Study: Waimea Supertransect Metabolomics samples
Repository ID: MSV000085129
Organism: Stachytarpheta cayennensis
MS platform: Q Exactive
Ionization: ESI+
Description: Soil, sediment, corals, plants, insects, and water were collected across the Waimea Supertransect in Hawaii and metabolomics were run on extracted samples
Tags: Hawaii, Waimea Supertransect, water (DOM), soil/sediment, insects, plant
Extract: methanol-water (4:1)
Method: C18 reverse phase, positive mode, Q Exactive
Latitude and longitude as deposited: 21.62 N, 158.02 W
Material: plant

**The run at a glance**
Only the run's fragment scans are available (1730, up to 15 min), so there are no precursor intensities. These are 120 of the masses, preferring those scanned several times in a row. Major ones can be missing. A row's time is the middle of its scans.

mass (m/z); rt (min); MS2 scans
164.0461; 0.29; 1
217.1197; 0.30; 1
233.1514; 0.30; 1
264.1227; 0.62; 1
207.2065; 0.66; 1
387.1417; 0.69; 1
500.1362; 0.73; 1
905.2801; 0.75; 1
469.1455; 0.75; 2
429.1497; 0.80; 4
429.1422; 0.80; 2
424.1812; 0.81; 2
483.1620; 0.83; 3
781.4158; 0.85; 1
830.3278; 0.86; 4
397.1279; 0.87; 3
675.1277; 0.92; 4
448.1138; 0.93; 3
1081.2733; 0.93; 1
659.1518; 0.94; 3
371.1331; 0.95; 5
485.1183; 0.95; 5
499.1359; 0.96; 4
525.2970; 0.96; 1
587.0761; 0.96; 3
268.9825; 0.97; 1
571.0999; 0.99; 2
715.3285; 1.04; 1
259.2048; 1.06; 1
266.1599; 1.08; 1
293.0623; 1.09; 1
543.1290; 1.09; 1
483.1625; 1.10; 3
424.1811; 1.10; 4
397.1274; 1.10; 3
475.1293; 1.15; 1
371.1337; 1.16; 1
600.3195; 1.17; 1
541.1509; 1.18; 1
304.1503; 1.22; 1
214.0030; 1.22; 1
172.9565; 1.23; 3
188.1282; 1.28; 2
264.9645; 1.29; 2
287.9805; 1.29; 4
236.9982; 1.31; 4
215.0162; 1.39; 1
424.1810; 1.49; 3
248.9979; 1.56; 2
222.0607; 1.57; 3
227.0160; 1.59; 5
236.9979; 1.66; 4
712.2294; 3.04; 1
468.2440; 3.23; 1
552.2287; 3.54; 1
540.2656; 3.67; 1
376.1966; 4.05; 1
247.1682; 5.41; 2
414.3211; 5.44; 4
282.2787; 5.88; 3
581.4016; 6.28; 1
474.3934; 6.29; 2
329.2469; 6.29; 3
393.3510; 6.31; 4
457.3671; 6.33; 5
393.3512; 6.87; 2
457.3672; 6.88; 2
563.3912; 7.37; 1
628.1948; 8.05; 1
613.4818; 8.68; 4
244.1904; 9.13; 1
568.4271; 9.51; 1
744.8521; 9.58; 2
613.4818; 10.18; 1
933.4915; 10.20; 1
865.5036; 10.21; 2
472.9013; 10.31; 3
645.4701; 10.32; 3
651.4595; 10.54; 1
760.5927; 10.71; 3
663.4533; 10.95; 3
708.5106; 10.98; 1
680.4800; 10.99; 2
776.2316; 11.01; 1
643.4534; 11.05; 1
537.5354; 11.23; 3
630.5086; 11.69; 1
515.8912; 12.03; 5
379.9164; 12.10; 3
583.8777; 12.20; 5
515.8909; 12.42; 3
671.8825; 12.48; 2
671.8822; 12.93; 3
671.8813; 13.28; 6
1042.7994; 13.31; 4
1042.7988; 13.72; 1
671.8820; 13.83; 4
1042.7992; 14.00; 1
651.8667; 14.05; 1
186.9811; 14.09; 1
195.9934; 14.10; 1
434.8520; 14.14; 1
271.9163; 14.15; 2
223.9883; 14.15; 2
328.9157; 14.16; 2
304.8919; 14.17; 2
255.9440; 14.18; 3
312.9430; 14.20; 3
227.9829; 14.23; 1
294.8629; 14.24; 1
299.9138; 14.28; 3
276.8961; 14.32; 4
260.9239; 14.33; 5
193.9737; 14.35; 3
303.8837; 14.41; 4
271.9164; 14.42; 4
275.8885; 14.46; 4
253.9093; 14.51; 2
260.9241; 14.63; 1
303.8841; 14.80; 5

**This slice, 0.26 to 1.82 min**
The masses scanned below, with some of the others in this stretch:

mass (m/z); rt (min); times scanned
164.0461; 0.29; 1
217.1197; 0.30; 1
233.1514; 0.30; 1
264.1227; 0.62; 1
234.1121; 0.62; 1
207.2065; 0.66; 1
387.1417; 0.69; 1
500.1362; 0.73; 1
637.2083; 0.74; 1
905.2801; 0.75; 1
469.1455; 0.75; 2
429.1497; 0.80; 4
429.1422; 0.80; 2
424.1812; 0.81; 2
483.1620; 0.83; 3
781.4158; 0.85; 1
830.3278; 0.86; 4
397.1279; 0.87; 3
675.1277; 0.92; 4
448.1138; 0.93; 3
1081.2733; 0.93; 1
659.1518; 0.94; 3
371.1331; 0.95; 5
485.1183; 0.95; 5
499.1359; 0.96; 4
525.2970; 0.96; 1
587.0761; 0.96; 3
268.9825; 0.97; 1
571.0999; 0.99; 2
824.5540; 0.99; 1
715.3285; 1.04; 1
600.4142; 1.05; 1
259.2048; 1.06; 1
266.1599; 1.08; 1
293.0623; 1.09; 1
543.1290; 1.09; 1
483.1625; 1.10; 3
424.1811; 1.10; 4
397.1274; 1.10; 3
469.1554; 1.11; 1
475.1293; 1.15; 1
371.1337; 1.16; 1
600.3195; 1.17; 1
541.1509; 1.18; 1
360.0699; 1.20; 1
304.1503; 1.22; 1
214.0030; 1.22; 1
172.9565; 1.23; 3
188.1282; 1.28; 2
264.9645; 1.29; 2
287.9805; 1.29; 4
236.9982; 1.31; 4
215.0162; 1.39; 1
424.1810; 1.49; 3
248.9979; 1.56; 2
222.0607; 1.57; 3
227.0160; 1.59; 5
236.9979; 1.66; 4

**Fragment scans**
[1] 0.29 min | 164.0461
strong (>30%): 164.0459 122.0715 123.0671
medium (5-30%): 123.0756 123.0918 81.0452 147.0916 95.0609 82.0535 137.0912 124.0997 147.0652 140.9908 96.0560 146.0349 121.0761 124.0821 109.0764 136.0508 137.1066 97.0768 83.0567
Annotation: Losses from the precursor: H2O to 146.0349, CO to 136.0508. Low-mass fragments fit 81.0452 C4H5N2+.

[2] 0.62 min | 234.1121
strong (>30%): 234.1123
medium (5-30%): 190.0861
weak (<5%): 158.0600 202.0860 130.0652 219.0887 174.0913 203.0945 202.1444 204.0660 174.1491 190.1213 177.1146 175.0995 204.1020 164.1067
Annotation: Ion formula C13H16NO3+; adduct and structure open.
Peak assignments:
- 234.1123 = C13H16NO3+ (precursor)
- 204.0660 = C11H10NO3+
- 202.0860 = C12H12NO2+
- 190.0861 = C11H12NO2+
- 174.0913 = C11H12NO+
- 158.0600 = C10H8NO+
- 130.0652 = C9H8N+

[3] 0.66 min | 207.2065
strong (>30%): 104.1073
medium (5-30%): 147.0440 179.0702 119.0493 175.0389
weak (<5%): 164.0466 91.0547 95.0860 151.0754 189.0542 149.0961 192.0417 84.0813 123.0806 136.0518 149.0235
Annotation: Ion formula C10H27N2O2+; adduct and structure open.
Peak assignments:
- 104.1073 = C5H14NO+
- 95.0860 = C7H11+

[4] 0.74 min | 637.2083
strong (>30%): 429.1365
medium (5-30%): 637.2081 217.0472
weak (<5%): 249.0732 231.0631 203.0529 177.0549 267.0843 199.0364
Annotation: Ranked ion formulas (unconfirmed): C28H38NaO15+, score 0.41.

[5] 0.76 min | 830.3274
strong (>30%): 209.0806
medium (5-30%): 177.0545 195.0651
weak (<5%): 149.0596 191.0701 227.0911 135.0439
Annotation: C34H56NO22+; most likely C17H26O11 as [2M+NH4]+. No structure assigned. This ion alone may not settle the call.
Peak assignments:
- 209.0806 = C11H13O4+
- 195.0651 = C10H11O4+
- 177.0545 = C10H9O3+
- 149.0596 = C9H9O2+

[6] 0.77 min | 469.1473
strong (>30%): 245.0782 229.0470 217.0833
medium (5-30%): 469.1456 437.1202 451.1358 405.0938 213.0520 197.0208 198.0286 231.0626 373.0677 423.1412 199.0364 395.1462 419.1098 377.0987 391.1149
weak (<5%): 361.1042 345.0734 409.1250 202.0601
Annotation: Ranked ion formulas (unconfirmed): C23H26NaO9+, score 0.18.

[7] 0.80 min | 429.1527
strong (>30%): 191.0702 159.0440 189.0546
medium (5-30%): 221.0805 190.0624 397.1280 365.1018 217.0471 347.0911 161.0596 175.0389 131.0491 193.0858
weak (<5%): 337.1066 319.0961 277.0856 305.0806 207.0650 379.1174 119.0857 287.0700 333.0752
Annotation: C23H25O8+; most likely C23H24O8 as [M+H]+. No structure assigned.
Chance of each structure for C23H24O8 [M+H]+:
- COC(=O)C=Cc1ccc(OCOc2ccc(C=CC(=O)OC)cc2OC)c(OC)c1: 18%
- COC(=O)C=Cc1cc(OC)c2c(c1)C(C(=O)OC)C(c1ccc(OC)c(OC)c1)O2: 7%
- not listed: 75%
Peak assignments:
- 397.1280 = C22H21O7+
- 365.1018 = C21H17O6+
- 347.0911 = C21H15O5+
- 337.1066 = C20H17O5+
- 319.0961 = C20H15O4+
- 277.0856 = C18H13O3+
- 221.0805 = C12H13O4+
- 193.0858 = C11H13O3+
- 191.0702 = C11H11O3+
- 190.0624 = C11H10O3+•
- 189.0546 = C11H9O3+
- 175.0389 = C10H7O3+
- 161.0596 = C10H9O2+
- 159.0440 = C10H7O2+
- 131.0491 = C9H7O+

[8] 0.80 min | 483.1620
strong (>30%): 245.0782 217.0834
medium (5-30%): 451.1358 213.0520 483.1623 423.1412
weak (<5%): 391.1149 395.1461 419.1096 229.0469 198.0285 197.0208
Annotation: Ion formula probably C24H28NaO9+.
Chance of each structure for C24H28O9 [M+Na]+:
- COC(=O)C=CC1=CC2C(=O)C(OC)(OC)C1C(C(=O)OC)C2c1ccc(OC)c(OC)c1: 21%
- not listed: 79%
Peak assignments:
- 483.1623 = C24H28NaO9+ (precursor)
- 451.1358 = C23H24NaO8+
- 423.1412 = C22H24NaO7+
- 395.1461 = C21H24NaO6+
- 391.1149 = C21H20NaO6+
- 245.0782 = C12H14NaO4+
- 217.0834 = C11H14NaO3+
- 213.0520 = C11H10NaO3+

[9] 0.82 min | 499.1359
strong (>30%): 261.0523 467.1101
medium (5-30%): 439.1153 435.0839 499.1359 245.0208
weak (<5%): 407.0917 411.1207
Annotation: Losses from the precursor: CH4O to 467.1101, C2H4O2 to 439.1153. Ranked ion formulas (unconfirmed): C27H24NaO8+, score 0.68; C24H28KO9+, score 0.15. Top candidate: [M+Na]+ of C27H24O8. Under C27H24NaO8+: fragment formulas: 467.1101 C26H20NaO7+, 439.1153 C25H20NaO6+, 261.0523 C15H10NaO3+.

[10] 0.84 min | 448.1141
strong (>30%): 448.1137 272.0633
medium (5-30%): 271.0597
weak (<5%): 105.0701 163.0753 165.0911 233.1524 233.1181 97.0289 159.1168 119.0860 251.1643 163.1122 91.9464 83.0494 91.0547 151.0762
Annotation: Low-mass fragments fit 105.0701 C8H9+. Ranked ion formulas (unconfirmed): C18H23N3NaO7S+, score 0.32.

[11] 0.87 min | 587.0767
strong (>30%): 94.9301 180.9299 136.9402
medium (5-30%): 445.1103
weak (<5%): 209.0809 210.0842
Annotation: Likely inorganic or metal-containing ion.

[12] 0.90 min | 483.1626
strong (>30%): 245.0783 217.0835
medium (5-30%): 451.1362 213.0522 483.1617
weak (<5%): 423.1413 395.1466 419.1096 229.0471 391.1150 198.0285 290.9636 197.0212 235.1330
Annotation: Ion formula probably C24H28NaO9+.
Chance of each structure for C24H28O9 [M+Na]+:
- COC(=O)C=CC1=CC2C(=O)C(OC)(OC)C1C(C(=O)OC)C2c1ccc(OC)c(OC)c1: 21%
- not listed: 79%
Peak assignments:
- 483.1617 = C24H28NaO9+ (precursor)
- 451.1362 = C23H24NaO8+
- 423.1413 = C22H24NaO7+
- 395.1466 = C21H24NaO6+
- 245.0783 = C12H14NaO4+
- 217.0835 = C11H14NaO3+
- 213.0522 = C11H10NaO3+

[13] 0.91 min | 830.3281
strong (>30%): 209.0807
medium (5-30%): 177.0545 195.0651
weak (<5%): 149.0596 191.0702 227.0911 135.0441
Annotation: C34H56NO22+; most likely C17H26O11 as [2M+NH4]+. No structure assigned. This ion alone may not settle the call.
Peak assignments:
- 209.0807 = C11H13O4+
- 195.0651 = C10H11O4+
- 177.0545 = C10H9O3+
- 149.0596 = C9H9O2+

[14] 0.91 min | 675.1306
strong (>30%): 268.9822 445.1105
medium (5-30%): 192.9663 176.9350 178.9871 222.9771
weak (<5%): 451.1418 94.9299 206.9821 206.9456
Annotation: Likely inorganic or metal-containing ion.

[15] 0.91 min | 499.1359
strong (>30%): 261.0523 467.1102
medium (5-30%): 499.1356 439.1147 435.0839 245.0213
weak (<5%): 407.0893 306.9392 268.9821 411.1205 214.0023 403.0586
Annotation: Losses from the precursor: CH4O to 467.1102, C2H4O2 to 439.1147. Ranked ion formulas (unconfirmed): C27H24NaO8+, score 0.67; C24H28KO9+, score 0.15. Top candidate: [M+Na]+ of C27H24O8. Under C27H24NaO8+: fragment formulas: 467.1102 C26H20NaO7+, 439.1147 C25H20NaO6+, 261.0523 C15H10NaO3+.

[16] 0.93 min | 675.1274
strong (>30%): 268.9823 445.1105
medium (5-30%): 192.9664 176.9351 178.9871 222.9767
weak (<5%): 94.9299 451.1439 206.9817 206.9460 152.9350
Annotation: Likely inorganic or metal-containing ion.

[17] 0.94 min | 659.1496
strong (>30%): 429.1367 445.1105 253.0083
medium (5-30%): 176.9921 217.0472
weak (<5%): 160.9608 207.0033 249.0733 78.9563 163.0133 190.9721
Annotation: Ranked ion formulas (unconfirmed): C29H33NaO14P+, score 0.49.

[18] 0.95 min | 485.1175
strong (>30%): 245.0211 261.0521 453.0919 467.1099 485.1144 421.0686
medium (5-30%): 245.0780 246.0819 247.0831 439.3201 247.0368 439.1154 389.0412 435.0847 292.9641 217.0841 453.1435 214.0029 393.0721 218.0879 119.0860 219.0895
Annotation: Losses from the precursor: CH4O to 453.0919. Low-mass fragments fit 119.0860 C9H11+.

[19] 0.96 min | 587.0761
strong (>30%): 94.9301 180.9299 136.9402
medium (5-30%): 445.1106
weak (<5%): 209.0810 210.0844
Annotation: Likely inorganic or metal-containing ion.

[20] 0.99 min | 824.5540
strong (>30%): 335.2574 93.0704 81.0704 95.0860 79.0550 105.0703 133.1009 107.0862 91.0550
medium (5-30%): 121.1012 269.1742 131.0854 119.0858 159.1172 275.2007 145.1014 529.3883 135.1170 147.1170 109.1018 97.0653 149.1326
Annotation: Low-mass fragments fit 159.1172 C12H15+, 149.1326 C11H17+, 147.1170 C11H15+, 145.1014 C11H13+, 135.1170 C10H15+, 133.1009 C10H13+, 131.0854 C10H11+, 121.1012 C9H13+, 119.0858 C9H11+, 109.1018 C8H13+, 105.0703 C8H9+, 97.0653 C6H9O+, 95.0860 C7H11+, 93.0704 C7H9+, 81.0704 C6H9+.

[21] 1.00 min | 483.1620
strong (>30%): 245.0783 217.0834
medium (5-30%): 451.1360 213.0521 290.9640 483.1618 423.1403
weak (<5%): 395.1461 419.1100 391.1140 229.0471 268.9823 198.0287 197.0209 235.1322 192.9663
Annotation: Ion formula probably C24H28NaO9+.
Chance of each structure for C24H28O9 [M+Na]+:
- COC(=O)C=CC1=CC2C(=O)C(OC)(OC)C1C(C(=O)OC)C2c1ccc(OC)c(OC)c1: 21%
- not listed: 79%
Peak assignments:
- 483.1618 = C24H28NaO9+ (precursor)
- 451.1360 = C23H24NaO8+
- 395.1461 = C21H24NaO6+
- 245.0783 = C12H14NaO4+
- 217.0834 = C11H14NaO3+
- 213.0521 = C11H10NaO3+

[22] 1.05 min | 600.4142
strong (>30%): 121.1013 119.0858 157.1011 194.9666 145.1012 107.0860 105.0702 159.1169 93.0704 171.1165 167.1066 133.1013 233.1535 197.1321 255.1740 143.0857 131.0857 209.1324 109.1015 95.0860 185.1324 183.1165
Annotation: Low-mass fragments fit 171.1165 C13H15+, 159.1169 C12H15+, 157.1011 C12H13+, 145.1012 C11H13+, 143.0857 C11H11+, 133.1013 C10H13+, 131.0857 C10H11+, 121.1013 C9H13+, 119.0858 C9H11+, 109.1015 C8H13+, 107.0860 C8H11+, 105.0702 C8H9+, 95.0860 C7H11+, 93.0704 C7H9+.

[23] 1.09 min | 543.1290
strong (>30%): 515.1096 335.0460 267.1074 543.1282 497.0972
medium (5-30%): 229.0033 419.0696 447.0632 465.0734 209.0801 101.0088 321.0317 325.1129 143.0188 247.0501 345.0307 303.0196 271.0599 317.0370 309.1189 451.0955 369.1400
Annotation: Unassigned.

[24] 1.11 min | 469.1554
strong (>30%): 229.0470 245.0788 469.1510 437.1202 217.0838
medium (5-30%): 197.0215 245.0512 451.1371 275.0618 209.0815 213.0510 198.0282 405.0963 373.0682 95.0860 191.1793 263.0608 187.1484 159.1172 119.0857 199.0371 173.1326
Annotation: Low-mass fragments fit 173.1326 C13H17+, 159.1172 C12H15+, 119.0857 C9H11+, 95.0860 C7H11+.

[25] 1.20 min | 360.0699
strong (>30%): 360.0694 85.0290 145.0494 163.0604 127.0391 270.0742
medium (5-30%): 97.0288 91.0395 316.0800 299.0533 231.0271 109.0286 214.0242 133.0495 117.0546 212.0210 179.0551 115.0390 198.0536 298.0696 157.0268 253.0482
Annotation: Losses from the precursor: CO2 to 316.0800, C5H7NO3 to 231.0271. Low-mass fragments fit 163.0604 C6H11O5+, 145.0494 C6H9O4+, 133.0495 C5H9O4+, 127.0391 C6H7O3+, 117.0546 C5H9O3+, 115.0390 C5H7O3+, 109.0286 C6H5O2+, 97.0288 C5H5O2+, 91.0395 C3H7O3+, 85.0290 C4H5O2+. Commonly read as 163.0604 (hexose oxonium), though other structures fit.

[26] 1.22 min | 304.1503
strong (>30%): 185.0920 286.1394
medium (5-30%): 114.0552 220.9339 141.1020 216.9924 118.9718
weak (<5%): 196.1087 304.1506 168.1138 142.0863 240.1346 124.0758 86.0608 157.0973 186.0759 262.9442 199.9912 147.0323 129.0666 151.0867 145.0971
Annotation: Level 3: related to the [M+H]+ ion of Deoxymugineic acid (DMA), O=C(O)C(O)CCNC(CCN1CCC1C(=O)O)C(=O)O, with +HN -O (-0.9840 Da). Ion C12H22N3O6+, neutral C12H21N3O6. Probably O replaced by NH (such as acid to amide); the site is not known. The formula is firmer than the structure.
Peak assignments:
- 304.1506 = C12H22N3O6+ (precursor)
- 286.1394 = C12H20N3O5+
- 240.1346 = C11H18N3O3+
- 196.1087 = C9H14N3O2+
- 186.0759 = C8H12NO4+
- 185.0920 = C8H13N2O3+
- 168.1138 = C8H14N3O+
- 157.0973 = C7H13N2O2+
- 145.0971 = C6H13N2O2+
- 142.0863 = C7H12NO2+
- 141.1020 = C7H13N2O+
- 129.0666 = C5H9N2O2+
- 114.0552 = C5H8NO2+
- 86.0608 = C4H8NO+

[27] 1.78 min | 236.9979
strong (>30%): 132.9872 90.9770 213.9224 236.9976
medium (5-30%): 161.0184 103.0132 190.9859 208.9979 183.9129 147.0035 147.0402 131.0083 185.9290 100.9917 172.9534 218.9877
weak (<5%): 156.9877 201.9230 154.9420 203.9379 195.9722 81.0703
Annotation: Likely inorganic or metal-containing ion.

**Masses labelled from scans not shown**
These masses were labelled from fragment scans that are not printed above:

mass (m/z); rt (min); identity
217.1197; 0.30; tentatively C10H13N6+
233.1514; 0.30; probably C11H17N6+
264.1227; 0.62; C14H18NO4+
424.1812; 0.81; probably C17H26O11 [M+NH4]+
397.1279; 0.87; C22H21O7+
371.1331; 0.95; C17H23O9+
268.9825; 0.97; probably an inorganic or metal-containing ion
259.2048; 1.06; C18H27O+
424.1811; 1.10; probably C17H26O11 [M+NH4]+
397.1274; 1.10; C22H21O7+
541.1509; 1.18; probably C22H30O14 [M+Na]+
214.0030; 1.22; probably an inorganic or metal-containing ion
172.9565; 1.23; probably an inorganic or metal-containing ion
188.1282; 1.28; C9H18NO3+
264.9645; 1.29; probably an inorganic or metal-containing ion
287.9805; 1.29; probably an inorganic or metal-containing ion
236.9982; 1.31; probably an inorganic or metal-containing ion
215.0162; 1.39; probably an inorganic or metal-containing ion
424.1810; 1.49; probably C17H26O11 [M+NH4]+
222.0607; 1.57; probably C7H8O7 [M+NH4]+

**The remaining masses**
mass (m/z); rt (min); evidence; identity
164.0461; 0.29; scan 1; unknown
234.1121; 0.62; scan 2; C13H16NO3+
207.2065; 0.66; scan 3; C10H27N2O2+
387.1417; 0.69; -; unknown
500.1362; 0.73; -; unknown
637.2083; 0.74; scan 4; unknown
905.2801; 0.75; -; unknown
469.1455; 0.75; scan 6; unknown
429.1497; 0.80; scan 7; probably C23H24O8 [M+H]+
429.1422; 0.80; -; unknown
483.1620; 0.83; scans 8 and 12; tentatively C24H28NaO9+
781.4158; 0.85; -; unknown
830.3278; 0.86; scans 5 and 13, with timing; probably [2M+NH4]+ of the molecule that gives 424.1812 (C17H26O11)
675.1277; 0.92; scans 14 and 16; probably an inorganic or metal-containing ion
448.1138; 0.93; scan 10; unknown
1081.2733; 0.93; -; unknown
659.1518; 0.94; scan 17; unknown
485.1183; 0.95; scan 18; unknown
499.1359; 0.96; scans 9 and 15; unknown
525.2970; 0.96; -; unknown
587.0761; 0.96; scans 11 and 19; probably an inorganic or metal-containing ion
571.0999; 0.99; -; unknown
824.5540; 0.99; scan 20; unknown
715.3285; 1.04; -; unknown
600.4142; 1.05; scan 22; unknown
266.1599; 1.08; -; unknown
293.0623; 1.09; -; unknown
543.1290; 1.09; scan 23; unknown
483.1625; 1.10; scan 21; tentatively C24H28NaO9+
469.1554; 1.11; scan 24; unknown
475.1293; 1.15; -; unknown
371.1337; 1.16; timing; probably [M+H-2H2O]+ of the molecule that gives 424.1811 (C17H26O11)
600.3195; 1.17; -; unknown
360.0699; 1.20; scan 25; unknown
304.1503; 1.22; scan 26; probably C12H21N3O6 [M+H]+
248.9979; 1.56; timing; probably [M+2Na-H]+ of the molecule that gives 222.0607 (C7H8O7)
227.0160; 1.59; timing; probably [M+Na]+ of the molecule that gives 222.0607 (C7H8O7)
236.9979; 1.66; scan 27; probably an inorganic or metal-containing ion

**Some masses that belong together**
- At 0.81 min, 2 masses probably come from one molecule, C17H26O11: 424.1812 [M+NH4]+ and 830.3278 [2M+NH4]+.
- At 1.10 min, 2 masses probably come from one molecule, C17H26O11: 424.1811 [M+NH4]+ and 371.1337 [M+H-2H2O]+.
- At 1.57 min, 3 masses probably come from one molecule, C7H8O7: 222.0607 [M+NH4]+, 227.0160 [M+Na]+ and 248.9979 [M+2Na-H]+.